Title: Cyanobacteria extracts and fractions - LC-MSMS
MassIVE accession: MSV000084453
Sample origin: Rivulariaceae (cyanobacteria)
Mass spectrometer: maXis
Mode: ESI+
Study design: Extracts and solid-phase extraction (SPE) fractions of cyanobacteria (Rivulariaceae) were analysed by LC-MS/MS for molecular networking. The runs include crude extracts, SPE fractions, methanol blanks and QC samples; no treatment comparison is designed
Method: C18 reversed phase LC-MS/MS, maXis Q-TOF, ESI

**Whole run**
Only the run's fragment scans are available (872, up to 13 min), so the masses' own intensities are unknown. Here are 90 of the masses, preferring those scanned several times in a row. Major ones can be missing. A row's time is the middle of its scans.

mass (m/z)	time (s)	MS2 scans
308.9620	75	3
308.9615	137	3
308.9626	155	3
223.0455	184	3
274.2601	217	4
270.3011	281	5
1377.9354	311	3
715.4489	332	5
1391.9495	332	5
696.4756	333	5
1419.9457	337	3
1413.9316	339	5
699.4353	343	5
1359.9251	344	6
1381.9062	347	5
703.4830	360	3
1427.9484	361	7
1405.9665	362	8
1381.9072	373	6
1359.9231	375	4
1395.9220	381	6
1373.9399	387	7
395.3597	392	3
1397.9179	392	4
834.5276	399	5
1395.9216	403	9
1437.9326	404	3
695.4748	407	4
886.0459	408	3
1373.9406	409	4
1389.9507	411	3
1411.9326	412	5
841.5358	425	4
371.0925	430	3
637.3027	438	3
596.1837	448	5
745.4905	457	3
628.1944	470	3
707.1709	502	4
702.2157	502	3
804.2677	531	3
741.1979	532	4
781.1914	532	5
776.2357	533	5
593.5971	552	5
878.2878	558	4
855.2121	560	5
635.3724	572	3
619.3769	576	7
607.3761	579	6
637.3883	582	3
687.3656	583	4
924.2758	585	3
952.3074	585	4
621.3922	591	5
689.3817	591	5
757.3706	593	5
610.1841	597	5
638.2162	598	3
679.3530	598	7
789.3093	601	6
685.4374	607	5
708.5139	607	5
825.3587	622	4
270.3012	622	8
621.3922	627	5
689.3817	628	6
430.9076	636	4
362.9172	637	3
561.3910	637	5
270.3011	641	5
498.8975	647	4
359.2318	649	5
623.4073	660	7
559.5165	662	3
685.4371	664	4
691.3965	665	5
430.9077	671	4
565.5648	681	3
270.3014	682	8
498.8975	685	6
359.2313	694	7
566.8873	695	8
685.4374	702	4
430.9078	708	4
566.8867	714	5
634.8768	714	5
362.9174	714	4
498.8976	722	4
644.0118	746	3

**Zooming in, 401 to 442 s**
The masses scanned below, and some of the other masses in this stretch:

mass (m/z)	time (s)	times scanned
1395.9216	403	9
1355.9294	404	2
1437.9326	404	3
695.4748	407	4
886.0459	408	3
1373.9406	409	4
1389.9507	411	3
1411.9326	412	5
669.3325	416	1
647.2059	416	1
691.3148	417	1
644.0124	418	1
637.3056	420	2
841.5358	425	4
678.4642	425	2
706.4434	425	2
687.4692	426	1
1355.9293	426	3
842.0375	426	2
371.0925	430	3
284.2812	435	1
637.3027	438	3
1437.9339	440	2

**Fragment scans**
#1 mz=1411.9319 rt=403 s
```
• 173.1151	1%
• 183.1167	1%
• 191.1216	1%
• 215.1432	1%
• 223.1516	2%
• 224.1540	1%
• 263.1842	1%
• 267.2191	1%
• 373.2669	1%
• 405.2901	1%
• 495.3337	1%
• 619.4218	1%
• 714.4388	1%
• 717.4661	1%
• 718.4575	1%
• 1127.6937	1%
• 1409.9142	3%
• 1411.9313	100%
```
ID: Tentative composition C78H132NaO20+. This scan alone may not settle the call.

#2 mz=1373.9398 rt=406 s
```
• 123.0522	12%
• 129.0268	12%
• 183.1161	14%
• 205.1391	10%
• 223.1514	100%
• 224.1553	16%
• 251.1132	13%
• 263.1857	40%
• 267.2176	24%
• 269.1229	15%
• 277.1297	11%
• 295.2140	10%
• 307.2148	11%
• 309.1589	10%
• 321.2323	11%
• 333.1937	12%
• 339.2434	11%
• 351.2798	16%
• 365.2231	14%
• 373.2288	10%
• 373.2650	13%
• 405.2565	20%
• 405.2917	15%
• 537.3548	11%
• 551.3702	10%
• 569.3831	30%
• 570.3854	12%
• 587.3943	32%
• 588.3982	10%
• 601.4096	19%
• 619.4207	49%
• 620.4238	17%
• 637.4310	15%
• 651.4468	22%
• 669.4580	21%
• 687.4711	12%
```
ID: [M+H]+ of C74H132O22, probably Symplocolide A, COC1CC(O)CC(=O)OC(C(C)C(O)C(C)CCC2CC(OC)CC(C)O2)C(C)C(O)CC(O)C(C)C(OC)CC2CC=CC(CC(OC)CC(O)CC(=O)OC(C(C)C(O)C(C)CCC3CC(OC)CC(C)O3)C(C)C(O)CC(O)C(C)C(OC)CC3CC=CC(C1)O3)O2. Much of the strong signal is not assigned to this ion.

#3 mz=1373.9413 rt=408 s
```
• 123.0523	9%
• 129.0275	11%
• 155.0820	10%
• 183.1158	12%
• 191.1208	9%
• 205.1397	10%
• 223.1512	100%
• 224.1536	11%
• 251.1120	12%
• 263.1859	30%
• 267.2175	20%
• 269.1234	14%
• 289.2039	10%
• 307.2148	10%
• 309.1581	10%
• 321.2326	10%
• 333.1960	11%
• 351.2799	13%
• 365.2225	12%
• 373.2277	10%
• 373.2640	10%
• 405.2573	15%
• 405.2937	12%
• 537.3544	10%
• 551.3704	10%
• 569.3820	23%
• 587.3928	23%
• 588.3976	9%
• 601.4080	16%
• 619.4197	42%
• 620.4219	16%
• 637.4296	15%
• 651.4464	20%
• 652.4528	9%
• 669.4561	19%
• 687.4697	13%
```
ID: [M+H]+ of C74H132O22, probably Symplocolide A, COC1CC(O)CC(=O)OC(C(C)C(O)C(C)CCC2CC(OC)CC(C)O2)C(C)C(O)CC(O)C(C)C(OC)CC2CC=CC(CC(OC)CC(O)CC(=O)OC(C(C)C(O)C(C)CCC3CC(OC)CC(C)O3)C(C)C(O)CC(O)C(C)C(OC)CC3CC=CC(C1)O3)O2. Much of the strong signal is not assigned to this ion.

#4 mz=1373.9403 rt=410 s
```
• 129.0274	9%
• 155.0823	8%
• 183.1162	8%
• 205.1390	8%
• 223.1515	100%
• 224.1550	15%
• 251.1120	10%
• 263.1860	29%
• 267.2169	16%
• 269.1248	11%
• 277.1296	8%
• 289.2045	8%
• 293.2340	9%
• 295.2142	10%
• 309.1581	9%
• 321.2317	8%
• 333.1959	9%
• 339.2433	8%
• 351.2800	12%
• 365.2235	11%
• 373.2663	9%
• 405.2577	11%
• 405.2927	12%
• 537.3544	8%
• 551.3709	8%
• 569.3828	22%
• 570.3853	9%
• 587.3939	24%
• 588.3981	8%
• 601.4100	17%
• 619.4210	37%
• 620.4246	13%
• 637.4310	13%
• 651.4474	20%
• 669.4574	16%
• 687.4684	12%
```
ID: [M+H]+ of C74H132O22, probably Symplocolide A, COC1CC(O)CC(=O)OC(C(C)C(O)C(C)CCC2CC(OC)CC(C)O2)C(C)C(O)CC(O)C(C)C(OC)CC2CC=CC(CC(OC)CC(O)CC(=O)OC(C(C)C(O)C(C)CCC3CC(OC)CC(C)O3)C(C)C(O)CC(O)C(C)C(OC)CC3CC=CC(C1)O3)O2. Much of the strong signal is not assigned to this ion.

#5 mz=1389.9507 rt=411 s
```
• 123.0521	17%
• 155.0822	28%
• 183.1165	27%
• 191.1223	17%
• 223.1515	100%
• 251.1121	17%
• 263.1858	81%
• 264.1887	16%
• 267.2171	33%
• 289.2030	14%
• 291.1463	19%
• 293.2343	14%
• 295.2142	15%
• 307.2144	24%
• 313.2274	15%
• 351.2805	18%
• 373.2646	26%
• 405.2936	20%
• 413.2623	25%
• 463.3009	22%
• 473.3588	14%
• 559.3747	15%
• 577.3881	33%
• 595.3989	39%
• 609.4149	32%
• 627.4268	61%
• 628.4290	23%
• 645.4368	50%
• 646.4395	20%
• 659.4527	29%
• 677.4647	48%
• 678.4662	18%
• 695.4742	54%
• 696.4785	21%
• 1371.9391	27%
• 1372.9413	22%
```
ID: Composition C78H133O20+; not identified further. Much of the strong signal is not assigned to this ion.

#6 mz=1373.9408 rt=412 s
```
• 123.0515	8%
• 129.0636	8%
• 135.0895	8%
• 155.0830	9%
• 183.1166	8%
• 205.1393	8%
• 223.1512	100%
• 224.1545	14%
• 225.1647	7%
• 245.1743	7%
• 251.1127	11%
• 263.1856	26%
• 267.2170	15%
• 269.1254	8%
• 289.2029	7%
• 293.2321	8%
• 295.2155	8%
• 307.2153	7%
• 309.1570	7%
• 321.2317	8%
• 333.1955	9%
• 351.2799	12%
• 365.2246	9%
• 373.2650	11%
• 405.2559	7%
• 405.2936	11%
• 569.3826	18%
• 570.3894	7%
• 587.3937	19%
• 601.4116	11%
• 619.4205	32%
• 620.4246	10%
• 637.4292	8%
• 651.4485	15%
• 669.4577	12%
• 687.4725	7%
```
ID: [M+H]+ of C74H132O22, probably Symplocolide A, COC1CC(O)CC(=O)OC(C(C)C(O)C(C)CCC2CC(OC)CC(C)O2)C(C)C(O)CC(O)C(C)C(OC)CC2CC=CC(CC(OC)CC(O)CC(=O)OC(C(C)C(O)C(C)CCC3CC(OC)CC(C)O3)C(C)C(O)CC(O)C(C)C(OC)CC3CC=CC(C1)O3)O2. Much of the strong signal is not assigned to this ion.

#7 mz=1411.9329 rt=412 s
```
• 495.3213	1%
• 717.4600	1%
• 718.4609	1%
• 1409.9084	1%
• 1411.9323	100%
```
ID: Tentative composition C78H132NaO20+.

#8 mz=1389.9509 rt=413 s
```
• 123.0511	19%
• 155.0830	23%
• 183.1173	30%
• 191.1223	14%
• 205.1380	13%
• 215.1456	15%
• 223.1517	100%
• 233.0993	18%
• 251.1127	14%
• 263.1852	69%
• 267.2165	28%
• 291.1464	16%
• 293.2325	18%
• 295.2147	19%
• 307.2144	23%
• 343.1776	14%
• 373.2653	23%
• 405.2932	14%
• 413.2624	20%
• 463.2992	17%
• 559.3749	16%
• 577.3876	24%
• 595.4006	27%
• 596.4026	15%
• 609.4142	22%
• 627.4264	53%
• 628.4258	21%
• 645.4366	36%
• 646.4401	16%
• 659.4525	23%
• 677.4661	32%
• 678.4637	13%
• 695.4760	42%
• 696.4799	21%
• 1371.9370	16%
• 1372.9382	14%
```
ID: Composition C78H133O20+; not identified further. Much of the strong signal is not assigned to this ion.

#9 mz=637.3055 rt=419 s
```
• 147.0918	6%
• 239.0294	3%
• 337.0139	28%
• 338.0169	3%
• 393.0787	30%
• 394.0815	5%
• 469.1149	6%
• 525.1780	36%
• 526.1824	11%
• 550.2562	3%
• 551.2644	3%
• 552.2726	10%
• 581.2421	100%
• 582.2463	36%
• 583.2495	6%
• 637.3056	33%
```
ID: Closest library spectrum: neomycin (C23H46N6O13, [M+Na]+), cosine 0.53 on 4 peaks; too weak to name it.

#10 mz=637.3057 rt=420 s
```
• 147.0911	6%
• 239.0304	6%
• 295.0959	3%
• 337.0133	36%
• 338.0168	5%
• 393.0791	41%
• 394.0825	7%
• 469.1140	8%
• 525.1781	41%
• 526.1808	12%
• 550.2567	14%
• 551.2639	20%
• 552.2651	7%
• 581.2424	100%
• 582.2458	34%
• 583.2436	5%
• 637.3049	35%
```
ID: Tentative formulas, best first: C37H41N4O6+ 0.10.

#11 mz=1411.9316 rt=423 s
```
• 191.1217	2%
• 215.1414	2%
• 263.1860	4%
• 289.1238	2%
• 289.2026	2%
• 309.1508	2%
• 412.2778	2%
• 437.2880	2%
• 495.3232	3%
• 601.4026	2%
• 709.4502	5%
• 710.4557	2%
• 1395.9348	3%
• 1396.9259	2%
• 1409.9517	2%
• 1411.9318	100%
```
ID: Tentative composition C78H132NaO20+. This scan alone may not settle the call.

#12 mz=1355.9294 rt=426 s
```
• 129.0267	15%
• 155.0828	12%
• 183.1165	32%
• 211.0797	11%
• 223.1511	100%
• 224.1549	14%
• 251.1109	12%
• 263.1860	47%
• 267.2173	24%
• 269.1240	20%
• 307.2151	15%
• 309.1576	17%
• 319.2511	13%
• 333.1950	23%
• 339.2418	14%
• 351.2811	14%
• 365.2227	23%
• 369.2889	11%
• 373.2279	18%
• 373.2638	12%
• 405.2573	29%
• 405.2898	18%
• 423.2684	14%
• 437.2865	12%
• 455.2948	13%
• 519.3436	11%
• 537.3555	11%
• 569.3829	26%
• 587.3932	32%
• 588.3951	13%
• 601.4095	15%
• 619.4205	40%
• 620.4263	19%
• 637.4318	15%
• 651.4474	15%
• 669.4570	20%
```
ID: Composition C74H131O21+; not identified further. Much of the strong signal is not assigned to this ion.

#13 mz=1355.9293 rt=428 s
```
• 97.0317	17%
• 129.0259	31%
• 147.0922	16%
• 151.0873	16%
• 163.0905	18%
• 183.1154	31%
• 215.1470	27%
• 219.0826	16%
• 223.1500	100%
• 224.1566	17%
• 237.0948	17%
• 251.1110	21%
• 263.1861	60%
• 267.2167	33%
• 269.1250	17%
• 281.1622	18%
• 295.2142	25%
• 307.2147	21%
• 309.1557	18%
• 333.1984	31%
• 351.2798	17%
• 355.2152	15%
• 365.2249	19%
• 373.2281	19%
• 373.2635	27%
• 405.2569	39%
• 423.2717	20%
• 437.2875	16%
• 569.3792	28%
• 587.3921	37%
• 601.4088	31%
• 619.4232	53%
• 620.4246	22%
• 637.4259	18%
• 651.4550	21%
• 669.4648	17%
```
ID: Composition C74H131O21+; not identified further. Much of the strong signal is not assigned to this ion.

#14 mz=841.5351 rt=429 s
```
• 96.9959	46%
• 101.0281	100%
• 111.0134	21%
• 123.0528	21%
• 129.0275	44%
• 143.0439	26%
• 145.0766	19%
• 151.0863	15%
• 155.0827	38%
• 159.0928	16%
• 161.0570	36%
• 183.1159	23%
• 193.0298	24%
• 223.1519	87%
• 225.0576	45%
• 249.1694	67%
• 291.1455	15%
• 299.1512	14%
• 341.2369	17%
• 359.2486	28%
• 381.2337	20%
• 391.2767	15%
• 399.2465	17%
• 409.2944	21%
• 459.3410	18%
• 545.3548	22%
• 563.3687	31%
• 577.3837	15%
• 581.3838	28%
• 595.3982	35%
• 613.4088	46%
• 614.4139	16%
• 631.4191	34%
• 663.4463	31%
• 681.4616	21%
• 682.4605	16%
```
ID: By mass alone: 143.0439 C5H7N2O3+.

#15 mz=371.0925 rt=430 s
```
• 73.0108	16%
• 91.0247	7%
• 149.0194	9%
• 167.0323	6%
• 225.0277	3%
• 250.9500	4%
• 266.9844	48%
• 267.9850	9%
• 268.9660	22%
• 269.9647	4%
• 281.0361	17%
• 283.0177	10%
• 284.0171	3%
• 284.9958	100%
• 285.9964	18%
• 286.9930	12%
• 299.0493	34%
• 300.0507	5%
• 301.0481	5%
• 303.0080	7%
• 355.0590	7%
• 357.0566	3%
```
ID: Reads as iron adduct ion (FeC14H23N2O6+). This scan alone may not settle the call.

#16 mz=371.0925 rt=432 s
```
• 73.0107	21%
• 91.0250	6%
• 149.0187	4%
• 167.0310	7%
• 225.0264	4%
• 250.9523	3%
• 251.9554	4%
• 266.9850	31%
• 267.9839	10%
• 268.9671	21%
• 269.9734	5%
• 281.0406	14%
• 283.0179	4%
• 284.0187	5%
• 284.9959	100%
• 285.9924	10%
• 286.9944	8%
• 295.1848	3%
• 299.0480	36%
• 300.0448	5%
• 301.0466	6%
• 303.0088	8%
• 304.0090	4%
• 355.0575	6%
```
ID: Reads as iron adduct ion (FeC14H23N2O6+). This scan alone may not settle the call.

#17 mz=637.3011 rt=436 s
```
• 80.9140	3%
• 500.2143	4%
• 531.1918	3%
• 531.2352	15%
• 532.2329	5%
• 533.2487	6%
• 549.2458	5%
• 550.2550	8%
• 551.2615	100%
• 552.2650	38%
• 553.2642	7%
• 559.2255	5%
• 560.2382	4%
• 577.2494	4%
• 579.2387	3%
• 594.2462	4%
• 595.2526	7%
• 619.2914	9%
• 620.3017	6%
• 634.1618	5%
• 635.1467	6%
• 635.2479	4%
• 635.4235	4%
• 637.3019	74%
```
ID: Tentative formulas, best first: C31H45N2O12+ 0.43.

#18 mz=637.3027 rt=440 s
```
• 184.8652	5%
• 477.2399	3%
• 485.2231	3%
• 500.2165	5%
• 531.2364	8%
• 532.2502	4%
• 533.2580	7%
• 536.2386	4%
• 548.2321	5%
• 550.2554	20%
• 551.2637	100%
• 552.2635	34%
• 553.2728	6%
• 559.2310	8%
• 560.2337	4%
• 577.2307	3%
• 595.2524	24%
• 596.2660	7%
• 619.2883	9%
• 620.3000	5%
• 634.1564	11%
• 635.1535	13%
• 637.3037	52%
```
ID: Tentative formulas, best first: C31H45N2O12+ 0.10. Precursor loses C3H6 to 595.2524.

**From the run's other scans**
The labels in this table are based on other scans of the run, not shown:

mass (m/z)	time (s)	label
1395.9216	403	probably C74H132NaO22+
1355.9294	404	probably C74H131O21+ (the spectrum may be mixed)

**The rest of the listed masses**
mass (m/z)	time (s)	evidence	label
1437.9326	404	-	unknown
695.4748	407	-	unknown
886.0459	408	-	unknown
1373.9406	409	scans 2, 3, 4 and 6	likely Symplocolide A, C74H132O22 [M+H]+ (the spectrum may be mixed)
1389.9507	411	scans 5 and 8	probably C78H133O20+ (the spectrum may be mixed)
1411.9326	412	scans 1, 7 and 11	tentatively C78H132NaO20+
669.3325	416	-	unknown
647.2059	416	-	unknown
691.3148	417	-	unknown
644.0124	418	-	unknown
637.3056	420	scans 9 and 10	unknown
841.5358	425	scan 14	unknown
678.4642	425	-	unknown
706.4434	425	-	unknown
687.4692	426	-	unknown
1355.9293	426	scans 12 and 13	probably C74H131O21+ (the spectrum may be mixed)
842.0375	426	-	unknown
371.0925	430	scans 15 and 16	probably an iron adduct ion
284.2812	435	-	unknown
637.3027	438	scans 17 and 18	unknown
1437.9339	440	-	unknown